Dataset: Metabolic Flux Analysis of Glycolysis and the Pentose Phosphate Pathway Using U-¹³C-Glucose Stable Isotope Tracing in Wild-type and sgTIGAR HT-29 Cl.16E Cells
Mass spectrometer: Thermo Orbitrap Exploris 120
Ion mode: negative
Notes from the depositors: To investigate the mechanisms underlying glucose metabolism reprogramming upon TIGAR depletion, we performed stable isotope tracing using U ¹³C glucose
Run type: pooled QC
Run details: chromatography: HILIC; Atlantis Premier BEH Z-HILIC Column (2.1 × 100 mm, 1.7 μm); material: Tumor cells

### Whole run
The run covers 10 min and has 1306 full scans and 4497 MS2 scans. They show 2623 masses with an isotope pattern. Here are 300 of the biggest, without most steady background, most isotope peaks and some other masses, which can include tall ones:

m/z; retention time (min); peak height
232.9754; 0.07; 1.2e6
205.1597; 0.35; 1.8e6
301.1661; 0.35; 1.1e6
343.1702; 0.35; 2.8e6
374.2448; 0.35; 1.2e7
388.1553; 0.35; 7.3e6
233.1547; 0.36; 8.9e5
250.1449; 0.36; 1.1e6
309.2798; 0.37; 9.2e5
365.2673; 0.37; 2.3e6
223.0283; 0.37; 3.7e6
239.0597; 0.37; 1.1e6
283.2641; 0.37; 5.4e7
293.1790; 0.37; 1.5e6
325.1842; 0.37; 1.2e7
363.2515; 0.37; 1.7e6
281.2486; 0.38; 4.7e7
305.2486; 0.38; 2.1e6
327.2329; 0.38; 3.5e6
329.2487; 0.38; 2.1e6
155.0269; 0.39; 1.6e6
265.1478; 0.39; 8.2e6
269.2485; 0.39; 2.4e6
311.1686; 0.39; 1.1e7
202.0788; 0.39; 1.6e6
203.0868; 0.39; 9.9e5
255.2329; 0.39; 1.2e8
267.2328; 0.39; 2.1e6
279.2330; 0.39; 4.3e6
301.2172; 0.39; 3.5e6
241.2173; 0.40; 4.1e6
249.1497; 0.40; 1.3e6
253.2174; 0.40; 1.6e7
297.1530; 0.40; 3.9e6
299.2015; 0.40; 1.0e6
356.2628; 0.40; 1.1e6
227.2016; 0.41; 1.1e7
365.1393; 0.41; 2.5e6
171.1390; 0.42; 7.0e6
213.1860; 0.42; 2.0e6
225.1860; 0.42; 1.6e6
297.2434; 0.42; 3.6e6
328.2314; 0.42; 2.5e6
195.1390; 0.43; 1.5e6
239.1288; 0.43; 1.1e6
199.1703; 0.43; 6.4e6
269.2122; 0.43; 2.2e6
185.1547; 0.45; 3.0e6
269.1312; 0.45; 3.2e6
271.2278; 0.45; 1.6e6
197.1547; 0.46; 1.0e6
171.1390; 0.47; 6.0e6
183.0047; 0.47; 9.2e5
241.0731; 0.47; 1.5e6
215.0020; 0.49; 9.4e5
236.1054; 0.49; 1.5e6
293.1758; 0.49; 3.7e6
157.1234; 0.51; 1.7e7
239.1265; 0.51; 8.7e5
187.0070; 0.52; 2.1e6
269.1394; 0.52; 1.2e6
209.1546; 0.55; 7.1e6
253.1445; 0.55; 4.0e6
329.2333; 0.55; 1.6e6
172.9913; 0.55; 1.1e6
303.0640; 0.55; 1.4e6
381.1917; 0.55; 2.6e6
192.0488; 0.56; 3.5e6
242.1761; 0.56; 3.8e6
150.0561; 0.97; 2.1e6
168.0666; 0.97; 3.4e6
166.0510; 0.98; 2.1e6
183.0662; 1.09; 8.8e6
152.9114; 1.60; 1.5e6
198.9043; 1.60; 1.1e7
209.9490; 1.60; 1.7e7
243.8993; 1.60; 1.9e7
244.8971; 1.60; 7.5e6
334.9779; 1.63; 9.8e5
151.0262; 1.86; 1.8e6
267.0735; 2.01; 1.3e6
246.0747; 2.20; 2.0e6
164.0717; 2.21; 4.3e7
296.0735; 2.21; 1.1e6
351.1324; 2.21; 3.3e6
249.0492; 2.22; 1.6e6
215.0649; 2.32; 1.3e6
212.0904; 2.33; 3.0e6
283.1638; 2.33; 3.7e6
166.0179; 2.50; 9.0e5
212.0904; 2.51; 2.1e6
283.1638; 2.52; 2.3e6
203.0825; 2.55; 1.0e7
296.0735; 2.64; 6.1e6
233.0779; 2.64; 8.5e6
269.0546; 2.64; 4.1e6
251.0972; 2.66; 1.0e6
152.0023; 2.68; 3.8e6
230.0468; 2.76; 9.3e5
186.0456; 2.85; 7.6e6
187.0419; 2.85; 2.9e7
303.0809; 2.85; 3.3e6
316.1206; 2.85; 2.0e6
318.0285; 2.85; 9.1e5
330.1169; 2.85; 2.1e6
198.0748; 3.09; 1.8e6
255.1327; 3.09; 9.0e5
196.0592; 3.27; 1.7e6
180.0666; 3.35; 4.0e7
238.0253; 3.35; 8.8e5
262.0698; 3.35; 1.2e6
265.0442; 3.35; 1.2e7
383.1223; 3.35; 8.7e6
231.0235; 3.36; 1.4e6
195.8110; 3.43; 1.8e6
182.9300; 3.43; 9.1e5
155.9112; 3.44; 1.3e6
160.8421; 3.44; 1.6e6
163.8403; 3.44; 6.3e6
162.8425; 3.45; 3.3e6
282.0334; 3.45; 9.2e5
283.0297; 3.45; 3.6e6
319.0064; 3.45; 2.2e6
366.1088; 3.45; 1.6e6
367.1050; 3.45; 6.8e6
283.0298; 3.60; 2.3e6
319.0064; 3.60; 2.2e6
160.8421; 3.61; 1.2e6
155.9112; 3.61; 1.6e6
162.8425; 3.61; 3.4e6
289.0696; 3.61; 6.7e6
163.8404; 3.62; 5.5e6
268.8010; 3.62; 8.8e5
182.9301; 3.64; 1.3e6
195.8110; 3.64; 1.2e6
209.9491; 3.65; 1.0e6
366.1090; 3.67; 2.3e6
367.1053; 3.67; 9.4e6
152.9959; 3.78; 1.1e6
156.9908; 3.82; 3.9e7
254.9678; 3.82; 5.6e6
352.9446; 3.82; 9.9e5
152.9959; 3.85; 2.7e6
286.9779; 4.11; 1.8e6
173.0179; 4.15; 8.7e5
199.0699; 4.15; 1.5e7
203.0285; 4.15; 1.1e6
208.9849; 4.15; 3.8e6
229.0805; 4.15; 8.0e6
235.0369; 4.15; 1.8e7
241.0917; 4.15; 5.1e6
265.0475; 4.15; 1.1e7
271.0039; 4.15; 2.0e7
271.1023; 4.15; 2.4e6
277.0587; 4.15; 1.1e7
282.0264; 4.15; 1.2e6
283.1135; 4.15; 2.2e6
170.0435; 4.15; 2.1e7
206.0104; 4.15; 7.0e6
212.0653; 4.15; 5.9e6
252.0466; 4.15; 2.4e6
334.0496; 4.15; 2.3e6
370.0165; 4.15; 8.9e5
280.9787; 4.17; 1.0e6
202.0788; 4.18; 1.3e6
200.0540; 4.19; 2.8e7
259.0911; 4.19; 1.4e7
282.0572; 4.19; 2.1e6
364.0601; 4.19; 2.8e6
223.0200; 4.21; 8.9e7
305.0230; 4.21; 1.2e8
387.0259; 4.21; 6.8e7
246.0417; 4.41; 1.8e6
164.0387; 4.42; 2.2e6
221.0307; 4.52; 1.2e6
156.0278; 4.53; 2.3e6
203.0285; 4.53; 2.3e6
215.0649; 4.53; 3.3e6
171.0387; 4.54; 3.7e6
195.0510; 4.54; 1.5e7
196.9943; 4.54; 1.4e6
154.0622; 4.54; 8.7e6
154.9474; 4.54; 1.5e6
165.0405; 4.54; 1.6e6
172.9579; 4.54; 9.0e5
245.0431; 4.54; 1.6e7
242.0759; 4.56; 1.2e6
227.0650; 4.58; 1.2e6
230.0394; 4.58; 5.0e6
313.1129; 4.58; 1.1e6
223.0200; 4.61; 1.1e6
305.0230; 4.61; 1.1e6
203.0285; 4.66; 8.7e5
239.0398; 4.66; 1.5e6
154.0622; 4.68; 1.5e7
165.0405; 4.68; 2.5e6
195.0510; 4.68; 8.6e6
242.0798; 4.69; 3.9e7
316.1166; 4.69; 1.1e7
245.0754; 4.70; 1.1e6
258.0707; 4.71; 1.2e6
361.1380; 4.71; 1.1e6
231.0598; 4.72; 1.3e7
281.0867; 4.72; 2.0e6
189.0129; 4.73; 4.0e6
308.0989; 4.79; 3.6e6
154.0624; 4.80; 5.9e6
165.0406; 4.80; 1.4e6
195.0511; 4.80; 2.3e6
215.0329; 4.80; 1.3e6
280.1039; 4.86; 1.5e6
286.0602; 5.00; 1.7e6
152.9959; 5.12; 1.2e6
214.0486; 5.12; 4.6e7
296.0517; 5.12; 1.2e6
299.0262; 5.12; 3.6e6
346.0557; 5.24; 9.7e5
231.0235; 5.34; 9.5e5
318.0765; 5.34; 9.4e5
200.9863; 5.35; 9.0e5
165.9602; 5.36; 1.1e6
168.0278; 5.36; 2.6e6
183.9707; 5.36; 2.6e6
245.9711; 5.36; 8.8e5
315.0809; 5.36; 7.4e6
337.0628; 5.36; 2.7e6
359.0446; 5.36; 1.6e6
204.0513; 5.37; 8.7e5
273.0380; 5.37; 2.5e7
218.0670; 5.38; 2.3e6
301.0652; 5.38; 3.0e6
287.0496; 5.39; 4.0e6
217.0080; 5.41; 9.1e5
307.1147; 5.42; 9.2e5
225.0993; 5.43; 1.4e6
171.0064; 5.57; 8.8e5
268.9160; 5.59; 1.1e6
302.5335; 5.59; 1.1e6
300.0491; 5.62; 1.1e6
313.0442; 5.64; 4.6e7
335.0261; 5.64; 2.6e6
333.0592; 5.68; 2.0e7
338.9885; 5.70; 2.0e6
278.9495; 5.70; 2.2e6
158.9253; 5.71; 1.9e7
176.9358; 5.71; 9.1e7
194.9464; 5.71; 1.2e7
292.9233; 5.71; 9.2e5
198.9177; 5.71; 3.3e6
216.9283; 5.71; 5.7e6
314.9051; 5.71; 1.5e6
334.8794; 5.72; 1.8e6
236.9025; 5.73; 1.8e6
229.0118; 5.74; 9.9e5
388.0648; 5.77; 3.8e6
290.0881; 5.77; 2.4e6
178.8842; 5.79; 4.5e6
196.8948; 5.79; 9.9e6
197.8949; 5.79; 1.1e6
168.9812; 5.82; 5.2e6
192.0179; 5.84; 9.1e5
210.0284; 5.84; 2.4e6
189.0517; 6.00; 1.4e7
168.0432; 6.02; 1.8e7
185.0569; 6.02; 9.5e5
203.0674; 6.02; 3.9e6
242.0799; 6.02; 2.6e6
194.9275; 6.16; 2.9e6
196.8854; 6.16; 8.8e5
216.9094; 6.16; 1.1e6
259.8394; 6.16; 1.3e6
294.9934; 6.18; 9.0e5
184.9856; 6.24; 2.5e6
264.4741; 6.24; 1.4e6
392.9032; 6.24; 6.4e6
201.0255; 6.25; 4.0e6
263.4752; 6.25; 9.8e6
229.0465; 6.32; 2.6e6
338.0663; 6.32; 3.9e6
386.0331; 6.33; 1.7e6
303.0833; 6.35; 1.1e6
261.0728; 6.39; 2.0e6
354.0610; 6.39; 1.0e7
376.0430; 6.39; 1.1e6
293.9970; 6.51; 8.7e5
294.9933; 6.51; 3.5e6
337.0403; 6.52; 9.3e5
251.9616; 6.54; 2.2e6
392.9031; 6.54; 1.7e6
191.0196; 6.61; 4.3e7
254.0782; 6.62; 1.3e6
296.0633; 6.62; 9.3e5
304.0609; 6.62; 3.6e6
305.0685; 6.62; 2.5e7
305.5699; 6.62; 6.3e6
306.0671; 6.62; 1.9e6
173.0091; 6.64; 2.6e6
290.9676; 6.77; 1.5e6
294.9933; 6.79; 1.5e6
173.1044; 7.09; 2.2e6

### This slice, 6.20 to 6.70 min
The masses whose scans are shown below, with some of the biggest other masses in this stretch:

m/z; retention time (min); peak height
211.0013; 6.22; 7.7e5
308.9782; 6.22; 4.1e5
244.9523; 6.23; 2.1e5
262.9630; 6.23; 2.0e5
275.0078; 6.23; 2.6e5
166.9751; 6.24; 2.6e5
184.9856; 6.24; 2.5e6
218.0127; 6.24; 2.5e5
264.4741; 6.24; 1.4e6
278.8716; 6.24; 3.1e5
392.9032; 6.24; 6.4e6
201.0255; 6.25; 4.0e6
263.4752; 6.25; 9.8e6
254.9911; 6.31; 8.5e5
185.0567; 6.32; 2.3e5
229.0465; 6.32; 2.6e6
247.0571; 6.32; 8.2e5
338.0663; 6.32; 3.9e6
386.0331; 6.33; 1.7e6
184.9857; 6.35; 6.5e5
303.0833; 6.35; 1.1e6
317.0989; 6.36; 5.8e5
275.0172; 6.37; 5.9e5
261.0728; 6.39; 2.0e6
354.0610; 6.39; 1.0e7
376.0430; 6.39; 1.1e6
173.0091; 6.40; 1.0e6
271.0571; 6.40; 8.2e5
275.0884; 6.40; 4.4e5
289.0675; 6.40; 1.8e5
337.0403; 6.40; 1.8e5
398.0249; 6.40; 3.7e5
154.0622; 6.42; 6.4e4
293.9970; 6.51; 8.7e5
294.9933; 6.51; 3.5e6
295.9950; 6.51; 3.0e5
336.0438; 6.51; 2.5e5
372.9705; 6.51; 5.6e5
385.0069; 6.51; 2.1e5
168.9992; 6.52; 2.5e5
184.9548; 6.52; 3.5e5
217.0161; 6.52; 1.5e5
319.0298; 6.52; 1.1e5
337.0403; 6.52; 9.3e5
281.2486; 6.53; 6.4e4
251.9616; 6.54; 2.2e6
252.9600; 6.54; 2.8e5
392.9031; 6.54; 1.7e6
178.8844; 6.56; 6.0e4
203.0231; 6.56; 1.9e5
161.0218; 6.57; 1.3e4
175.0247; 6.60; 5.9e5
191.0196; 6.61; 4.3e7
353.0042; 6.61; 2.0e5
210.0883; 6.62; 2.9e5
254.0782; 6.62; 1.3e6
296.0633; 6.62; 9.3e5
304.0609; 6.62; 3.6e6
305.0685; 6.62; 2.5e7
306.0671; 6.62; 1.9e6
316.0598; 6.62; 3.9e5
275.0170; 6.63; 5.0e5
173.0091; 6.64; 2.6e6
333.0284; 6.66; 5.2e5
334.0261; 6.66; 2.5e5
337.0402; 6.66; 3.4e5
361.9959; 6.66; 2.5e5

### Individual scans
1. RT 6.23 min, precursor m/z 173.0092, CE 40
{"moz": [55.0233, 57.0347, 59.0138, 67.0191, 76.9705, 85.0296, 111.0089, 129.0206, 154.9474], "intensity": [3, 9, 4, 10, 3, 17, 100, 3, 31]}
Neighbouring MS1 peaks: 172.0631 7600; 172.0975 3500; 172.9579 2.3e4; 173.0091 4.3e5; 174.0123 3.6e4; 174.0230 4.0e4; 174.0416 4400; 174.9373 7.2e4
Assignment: Ion C6H5O6-, likely [M-H]- of C6H6O6; structure open. Class: Carboxylic acids and derivatives.
Peaks:
  111.0089: C5H3O3- (loss of CH2O3)
  85.0296: C4H5O2- (loss of C2O4)
  67.0191: C4H3O-
  57.0347: C3H5O-

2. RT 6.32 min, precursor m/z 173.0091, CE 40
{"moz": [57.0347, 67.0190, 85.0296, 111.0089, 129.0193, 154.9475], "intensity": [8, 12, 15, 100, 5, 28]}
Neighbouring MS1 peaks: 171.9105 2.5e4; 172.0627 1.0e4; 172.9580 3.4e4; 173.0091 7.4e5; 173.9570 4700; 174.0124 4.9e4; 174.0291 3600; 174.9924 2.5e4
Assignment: Ion formula C6H5O6-; adduct and structure open. Class: Carboxylic acids and derivatives.
Peaks:
  129.0193: C5H5O4- (loss of CO2)
  111.0089: C5H3O3- (loss of CH2O3)
  85.0296: C4H5O2- (loss of C2O4)
  67.0190: C4H3O-
  57.0347: C3H5O-

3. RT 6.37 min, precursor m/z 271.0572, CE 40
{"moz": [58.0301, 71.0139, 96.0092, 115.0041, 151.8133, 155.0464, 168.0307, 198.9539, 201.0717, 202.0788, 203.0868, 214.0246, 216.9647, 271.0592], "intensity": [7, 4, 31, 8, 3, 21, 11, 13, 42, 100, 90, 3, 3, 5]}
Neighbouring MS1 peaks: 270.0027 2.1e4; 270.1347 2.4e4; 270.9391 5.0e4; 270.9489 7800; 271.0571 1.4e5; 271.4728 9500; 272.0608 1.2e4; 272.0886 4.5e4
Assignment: Low-mass fragments fit 155.0464 C6H7N2O3-, 115.0041 C4H3O4-, 96.0092 C4H2NO2-, 58.0301 C2H4NO-.

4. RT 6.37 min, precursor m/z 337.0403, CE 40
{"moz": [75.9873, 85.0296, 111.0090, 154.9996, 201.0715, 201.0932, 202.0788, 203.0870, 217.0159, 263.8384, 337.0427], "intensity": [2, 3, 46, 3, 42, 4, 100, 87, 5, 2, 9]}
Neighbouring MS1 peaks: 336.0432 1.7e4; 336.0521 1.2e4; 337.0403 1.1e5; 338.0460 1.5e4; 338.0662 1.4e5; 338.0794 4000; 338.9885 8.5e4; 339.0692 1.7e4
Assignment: Low-mass fragments fit 111.0090 C5H3O3-. Candidate ion formulas, none certain: C17H15Cl2O3- 0.25.

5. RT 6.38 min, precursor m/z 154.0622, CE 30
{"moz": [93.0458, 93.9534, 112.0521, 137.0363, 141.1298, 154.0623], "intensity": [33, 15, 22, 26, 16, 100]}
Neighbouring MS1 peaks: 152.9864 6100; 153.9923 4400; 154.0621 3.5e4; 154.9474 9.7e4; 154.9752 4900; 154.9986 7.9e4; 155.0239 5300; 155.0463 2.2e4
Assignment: Ion formula C6H8N3O2-; adduct and structure open. Class: Carboxylic acids and derivatives.
Peaks:
  154.0623: C6H8N3O2- precursor
  137.0363: C6H5N2O2- (loss of NH3)
  112.0521: C4H6N3O- (loss of C2H2O)
  93.0458: C5H5N2- (loss of CH3NO2)

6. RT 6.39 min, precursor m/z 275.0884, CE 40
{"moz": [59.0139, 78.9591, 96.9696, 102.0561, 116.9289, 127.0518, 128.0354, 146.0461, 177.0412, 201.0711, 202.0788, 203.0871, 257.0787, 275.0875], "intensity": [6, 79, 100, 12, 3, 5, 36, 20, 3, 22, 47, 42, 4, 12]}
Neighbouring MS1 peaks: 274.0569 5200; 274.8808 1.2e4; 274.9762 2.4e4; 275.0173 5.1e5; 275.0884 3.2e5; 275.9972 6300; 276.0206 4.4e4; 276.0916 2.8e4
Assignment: Best ion formula, uncertain: C10H15N2O7-. The spectrum may be mixed.

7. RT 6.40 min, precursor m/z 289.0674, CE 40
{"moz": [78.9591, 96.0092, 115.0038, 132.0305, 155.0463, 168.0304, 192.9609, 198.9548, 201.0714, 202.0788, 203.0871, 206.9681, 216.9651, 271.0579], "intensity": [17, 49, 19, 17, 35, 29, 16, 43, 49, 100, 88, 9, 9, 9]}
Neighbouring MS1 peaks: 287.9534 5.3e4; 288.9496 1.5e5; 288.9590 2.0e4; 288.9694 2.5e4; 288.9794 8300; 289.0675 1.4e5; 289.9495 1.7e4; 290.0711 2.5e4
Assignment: Best ion formula, uncertain: C10H13N2O8-. This ion alone may not settle the call. Some main peaks are unassigned, so the spectrum may be mixed. The spectrum may be mixed.

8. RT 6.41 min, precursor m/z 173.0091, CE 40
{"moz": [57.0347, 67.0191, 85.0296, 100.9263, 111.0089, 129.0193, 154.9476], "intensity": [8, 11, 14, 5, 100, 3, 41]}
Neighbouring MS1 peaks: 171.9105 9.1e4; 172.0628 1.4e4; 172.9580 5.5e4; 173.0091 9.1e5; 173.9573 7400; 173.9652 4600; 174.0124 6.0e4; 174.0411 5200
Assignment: Ion C6H5O6-, likely [M-H]- of C6H6O6; structure open. Class: Carboxylic acids and derivatives.
Peaks:
  111.0089: C5H3O3- (loss of CH2O3)
  85.0296: C4H5O2- (loss of C2O4)
  67.0191: C4H3O-
  57.0347: C3H5O-

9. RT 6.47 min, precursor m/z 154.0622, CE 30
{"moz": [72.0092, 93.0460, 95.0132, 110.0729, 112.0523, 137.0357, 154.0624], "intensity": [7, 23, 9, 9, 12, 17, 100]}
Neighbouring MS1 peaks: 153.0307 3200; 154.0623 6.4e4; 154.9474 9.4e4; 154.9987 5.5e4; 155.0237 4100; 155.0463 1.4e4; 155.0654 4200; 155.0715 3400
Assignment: Ion formula C6H8N3O2-; adduct and structure open. Class: Carboxylic acids and derivatives.
Peaks:
  154.0624: C6H8N3O2- precursor
  137.0357: C6H5N2O2- (loss of NH3)
  112.0523: C4H6N3O- (loss of C2H2O)
  110.0729: C5H8N3- (loss of CO2)
  95.0132: C5H3O2- (loss of CH5N3)
  93.0460: C5H5N2- (loss of CH3NO2)
  72.0092: C2H2NO2- (loss of C4H6N2)

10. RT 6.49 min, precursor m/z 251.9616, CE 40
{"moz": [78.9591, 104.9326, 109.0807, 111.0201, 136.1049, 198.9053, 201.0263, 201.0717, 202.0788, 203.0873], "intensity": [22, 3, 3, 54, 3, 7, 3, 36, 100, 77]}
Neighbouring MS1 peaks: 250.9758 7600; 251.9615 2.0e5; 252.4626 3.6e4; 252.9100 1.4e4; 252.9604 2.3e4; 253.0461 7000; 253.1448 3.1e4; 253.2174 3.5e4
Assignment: Reads as multiply charged ion. This ion alone may not settle the call.

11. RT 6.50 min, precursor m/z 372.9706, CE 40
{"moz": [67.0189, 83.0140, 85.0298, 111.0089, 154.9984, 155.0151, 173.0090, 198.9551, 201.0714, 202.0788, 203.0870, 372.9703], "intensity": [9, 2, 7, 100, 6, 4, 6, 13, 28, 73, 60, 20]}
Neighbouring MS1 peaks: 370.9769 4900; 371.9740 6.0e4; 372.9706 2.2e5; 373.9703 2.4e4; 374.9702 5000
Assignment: Low-mass fragments fit 111.0089 C5H3O3-, 85.0298 C4H5O2-, 67.0189 C4H3O-.

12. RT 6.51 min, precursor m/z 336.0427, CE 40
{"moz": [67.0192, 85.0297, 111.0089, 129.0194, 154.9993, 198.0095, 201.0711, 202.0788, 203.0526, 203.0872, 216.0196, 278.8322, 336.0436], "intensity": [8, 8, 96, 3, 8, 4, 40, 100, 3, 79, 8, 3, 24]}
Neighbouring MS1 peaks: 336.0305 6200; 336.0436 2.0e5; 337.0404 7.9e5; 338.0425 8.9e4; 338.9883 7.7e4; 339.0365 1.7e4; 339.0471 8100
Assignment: Low-mass fragments fit 111.0089 C5H3O3-, 85.0297 C4H5O2-, 67.0192 C4H3O-. Candidate ion formulas, none certain: C18H11NO4P- 0.11.

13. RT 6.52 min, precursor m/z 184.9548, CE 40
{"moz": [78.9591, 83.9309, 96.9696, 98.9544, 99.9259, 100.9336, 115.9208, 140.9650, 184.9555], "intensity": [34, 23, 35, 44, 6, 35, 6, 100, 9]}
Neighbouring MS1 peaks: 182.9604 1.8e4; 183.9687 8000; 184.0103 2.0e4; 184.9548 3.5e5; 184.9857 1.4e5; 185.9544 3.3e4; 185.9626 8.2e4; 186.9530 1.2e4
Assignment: Reads as inorganic or metal-containing ion.

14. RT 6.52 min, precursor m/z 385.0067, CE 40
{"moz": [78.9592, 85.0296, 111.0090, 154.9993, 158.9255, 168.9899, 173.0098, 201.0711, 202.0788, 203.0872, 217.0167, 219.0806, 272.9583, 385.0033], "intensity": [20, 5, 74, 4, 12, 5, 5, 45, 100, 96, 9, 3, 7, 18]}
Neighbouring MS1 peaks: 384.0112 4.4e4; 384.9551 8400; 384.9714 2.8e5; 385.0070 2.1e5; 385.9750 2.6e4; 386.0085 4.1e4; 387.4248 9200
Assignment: Low-mass fragments fit 173.0098 C6H5O6-, 111.0090 C5H3O3-, 85.0296 C4H5O2-. The spectrum may be mixed.

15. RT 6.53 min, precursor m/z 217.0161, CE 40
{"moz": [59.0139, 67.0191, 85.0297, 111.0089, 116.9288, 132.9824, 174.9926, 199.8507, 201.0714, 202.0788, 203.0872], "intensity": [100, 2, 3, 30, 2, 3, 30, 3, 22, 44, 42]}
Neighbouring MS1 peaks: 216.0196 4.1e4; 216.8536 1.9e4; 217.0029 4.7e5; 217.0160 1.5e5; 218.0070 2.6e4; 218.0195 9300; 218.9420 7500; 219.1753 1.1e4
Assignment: Low-mass fragments fit 111.0089 C5H3O3-, 59.0139 C2H3O2-. The spectrum may be mixed.

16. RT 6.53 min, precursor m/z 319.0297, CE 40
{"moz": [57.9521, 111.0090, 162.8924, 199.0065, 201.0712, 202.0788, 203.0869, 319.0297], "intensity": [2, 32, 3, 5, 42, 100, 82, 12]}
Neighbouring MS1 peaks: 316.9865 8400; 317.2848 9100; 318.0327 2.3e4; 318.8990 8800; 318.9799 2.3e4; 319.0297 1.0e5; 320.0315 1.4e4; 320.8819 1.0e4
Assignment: Low-mass fragments fit 111.0090 C5H3O3-. Candidate ion formulas, none certain: C17H13Cl2O2- 0.18.

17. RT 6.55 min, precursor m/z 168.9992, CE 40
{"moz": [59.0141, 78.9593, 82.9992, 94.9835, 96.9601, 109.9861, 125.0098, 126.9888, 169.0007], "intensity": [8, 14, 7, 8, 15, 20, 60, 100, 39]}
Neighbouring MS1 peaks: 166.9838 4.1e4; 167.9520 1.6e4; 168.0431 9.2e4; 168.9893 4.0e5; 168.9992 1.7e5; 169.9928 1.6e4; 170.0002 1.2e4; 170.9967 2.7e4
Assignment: Likely magnesium adduct ion: MgC5H5O5-. The spectrum may be mixed.

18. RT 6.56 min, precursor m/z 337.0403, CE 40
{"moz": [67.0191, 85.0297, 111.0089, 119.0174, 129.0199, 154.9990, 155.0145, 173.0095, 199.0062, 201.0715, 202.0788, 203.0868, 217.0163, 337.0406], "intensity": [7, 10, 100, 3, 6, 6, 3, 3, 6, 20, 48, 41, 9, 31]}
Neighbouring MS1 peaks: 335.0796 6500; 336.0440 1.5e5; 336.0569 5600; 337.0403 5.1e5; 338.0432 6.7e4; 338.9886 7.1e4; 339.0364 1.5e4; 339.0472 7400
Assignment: Low-mass fragments fit 129.0199 C5H5O4-, 111.0089 C5H3O3-, 85.0297 C4H5O2-, 67.0191 C4H3O-.

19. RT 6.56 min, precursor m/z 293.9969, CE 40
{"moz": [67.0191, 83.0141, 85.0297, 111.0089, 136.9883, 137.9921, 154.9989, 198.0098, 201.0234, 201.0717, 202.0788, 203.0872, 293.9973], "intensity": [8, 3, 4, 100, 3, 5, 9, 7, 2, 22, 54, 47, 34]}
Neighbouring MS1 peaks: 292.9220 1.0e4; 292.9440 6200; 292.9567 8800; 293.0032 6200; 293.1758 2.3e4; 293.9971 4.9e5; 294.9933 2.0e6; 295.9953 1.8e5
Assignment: Low-mass fragments fit 67.0191 C4H3O-.

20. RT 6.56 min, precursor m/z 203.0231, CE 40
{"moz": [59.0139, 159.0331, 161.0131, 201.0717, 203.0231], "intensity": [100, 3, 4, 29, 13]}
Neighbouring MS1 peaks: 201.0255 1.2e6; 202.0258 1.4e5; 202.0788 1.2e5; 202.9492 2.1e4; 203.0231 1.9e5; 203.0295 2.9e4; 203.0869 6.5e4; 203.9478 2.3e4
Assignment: Low-mass fragments fit 59.0139 C2H3O2-. Candidate ion formulas, none certain: C4H11O7S- 0.16.

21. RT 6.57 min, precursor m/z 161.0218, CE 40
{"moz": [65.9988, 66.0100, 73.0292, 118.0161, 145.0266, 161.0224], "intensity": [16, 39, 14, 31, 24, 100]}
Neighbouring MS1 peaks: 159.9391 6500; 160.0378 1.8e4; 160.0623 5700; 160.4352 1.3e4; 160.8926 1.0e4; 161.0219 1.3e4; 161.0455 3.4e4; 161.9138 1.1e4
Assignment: Ion C5HN6O-, likely [M-H]- of C5H2N6O; structure open. The spectrum may be mixed.
Structure candidates for C5H2N6O [M-H]-, most likely first:
  6-diazonio-[1,2,4]triazolo[1,5-a]pyrimidin-7-olate, N#[N+]c1cnc2ncnn2c1[O-] 0.28
  N#Cc1nnc2nc[nH]n2c1=O 0.06
  7-diazonio-[1,2,4]triazolo[4,3-b]pyridazin-8-olate, N#[N+]c1cnn2cnnc2c1[O-] 0.03
  not listed 0.63

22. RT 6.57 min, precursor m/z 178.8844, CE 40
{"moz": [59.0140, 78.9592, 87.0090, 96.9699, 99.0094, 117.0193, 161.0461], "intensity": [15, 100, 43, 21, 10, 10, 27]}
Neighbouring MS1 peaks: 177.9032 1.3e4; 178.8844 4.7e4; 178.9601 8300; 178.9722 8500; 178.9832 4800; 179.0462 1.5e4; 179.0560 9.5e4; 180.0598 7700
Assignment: Unknown. The spectrum may be mixed.

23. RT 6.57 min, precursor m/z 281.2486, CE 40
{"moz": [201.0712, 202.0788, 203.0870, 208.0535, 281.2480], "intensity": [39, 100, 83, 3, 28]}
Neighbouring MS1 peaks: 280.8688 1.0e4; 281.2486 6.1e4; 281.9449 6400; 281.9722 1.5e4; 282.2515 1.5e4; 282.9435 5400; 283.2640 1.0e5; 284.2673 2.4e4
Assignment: Ion formula C18H33O2-; adduct and structure open. Some main peaks are unassigned, so the spectrum may be mixed.

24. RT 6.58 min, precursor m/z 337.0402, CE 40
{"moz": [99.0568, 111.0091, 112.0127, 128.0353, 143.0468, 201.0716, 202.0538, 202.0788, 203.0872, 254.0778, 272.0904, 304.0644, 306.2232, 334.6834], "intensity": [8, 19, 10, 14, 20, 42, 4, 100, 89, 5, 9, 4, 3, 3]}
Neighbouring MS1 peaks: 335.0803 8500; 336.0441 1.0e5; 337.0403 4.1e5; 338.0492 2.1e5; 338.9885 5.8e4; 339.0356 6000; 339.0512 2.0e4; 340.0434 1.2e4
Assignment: Low-mass fragments fit 143.0468 C5H7N2O3-, 128.0353 C5H6NO3-, 111.0091 C5H3O3-, 99.0568 C4H7N2O-. Candidate ion formulas, none certain: C17H15Cl2O3- 0.31.

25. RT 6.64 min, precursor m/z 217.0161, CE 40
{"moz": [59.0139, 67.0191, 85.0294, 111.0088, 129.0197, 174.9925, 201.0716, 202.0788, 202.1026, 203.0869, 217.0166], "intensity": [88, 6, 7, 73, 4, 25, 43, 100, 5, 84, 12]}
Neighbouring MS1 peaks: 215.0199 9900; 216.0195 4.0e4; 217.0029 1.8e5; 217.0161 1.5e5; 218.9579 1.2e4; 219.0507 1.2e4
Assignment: Low-mass fragments fit 111.0088 C5H3O3-, 85.0294 C4H5O2-, 67.0191 C4H3O-, 59.0139 C2H3O2-. The spectrum may be mixed.

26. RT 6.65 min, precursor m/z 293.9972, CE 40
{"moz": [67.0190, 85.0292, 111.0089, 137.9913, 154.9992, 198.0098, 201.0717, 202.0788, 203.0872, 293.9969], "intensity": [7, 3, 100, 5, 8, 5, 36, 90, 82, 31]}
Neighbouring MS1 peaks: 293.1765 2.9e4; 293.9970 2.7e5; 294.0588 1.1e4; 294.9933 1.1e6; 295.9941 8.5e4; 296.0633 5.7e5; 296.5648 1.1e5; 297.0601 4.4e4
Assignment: Low-mass fragments fit 67.0190 C4H3O-.

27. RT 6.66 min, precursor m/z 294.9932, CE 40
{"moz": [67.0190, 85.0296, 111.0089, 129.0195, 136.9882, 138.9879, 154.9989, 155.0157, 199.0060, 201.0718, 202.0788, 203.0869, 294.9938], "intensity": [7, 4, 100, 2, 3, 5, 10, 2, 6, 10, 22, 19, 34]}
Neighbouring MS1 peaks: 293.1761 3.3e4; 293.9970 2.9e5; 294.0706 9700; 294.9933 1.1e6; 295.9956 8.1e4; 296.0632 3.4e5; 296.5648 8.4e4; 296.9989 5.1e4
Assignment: Low-mass fragments fit 111.0089 C5H3O3-, 67.0190 C4H3O-.

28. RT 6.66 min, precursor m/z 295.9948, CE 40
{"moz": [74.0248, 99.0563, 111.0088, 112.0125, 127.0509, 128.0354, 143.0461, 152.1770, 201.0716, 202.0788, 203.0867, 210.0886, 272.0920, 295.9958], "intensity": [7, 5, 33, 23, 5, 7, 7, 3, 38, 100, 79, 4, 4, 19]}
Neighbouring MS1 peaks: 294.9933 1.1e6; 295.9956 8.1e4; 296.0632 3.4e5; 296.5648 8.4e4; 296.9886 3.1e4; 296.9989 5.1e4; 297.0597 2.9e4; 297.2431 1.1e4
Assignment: Low-mass fragments fit 111.0088 C5H3O3-, 74.0248 C2H4NO2-. The spectrum may be mixed.

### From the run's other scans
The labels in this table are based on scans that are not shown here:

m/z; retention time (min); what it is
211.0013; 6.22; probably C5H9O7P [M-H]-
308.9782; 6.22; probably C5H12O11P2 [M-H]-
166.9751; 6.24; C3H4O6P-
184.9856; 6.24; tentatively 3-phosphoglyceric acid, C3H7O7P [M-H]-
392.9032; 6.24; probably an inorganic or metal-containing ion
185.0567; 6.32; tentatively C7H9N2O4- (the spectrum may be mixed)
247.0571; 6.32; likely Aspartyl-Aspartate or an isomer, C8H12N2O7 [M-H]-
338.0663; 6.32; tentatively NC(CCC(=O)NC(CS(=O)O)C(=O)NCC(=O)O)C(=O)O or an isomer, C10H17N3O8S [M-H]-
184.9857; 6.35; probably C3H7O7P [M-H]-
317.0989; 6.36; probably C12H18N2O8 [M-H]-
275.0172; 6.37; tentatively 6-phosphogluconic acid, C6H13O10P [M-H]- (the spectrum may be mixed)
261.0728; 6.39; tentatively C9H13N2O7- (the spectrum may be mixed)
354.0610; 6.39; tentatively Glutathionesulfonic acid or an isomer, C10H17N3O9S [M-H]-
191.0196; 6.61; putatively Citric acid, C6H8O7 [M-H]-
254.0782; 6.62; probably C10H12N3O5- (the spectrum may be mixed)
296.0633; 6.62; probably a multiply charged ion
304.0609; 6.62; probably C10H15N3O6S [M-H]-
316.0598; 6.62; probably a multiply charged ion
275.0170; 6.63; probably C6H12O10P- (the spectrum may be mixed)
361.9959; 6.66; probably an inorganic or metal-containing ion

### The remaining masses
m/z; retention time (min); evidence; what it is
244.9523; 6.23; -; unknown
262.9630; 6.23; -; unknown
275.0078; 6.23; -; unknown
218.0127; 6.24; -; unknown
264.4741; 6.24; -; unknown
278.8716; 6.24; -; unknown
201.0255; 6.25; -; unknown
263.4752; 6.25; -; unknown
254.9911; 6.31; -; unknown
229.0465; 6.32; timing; probably [M-H-H2O]- of the molecule that gives 247.0571 (likely Aspartyl-Aspartate or an isomer)
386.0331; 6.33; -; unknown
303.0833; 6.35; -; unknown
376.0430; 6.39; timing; probably [M+Na-2H]- of the molecule that gives 354.0610 (tentatively Glutathionesulfonic acid or an isomer)
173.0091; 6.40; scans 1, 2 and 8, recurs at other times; probably C6H6O6 [M-H]- (perhaps background, or a peak's tail)
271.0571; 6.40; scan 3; unknown
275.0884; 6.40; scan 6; tentatively C10H15N2O7- (the spectrum may be mixed)
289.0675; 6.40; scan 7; tentatively C10H13N2O8- (the spectrum may be mixed)
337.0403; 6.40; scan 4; unknown
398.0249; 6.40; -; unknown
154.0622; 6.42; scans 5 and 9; C6H8N3O2-
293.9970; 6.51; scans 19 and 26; unknown
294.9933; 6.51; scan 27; unknown
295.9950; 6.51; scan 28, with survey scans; probably an isotope peak of 293.9970
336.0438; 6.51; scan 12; unknown
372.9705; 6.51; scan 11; unknown
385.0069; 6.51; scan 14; unknown
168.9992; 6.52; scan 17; probably a magnesium adduct ion
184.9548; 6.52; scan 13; probably an inorganic or metal-containing ion
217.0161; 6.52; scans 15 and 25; unknown
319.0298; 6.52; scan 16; unknown
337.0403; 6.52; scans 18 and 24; unknown
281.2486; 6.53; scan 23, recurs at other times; probably C18H33O2- (the spectrum may be mixed) (perhaps background, or a peak's tail)
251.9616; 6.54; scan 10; probably a multiply charged ion
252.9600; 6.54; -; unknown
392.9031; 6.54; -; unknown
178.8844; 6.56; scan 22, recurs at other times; unknown (perhaps background, or a peak's tail)
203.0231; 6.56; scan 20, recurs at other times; unknown (perhaps background, or a peak's tail)
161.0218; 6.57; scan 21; probably C5H2N6O [M-H]- (the spectrum may be mixed)
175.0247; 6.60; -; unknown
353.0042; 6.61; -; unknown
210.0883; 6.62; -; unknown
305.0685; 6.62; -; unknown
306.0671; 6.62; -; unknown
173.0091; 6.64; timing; probably [M-H-H2O]- of the molecule that gives 191.0196 (putatively Citric acid)
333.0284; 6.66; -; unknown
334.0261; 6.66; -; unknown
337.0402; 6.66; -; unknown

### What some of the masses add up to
- At 6.32 min, 2 masses probably come from one molecule, likely Aspartyl-Aspartate or an isomer (C8H12N2O7): 247.0571 [M-H]- and 229.0465 [M-H-H2O]-.
- At 6.39 min, 2 masses probably come from one molecule, tentatively Glutathionesulfonic acid or an isomer (C10H17N3O9S): 354.0610 [M-H]- and 376.0430 [M+Na-2H]-.
- At 6.61 min, 2 masses probably come from one molecule, putatively Citric acid (C6H8O7): 191.0196 [M-H]- and 173.0091 [M-H-H2O]-.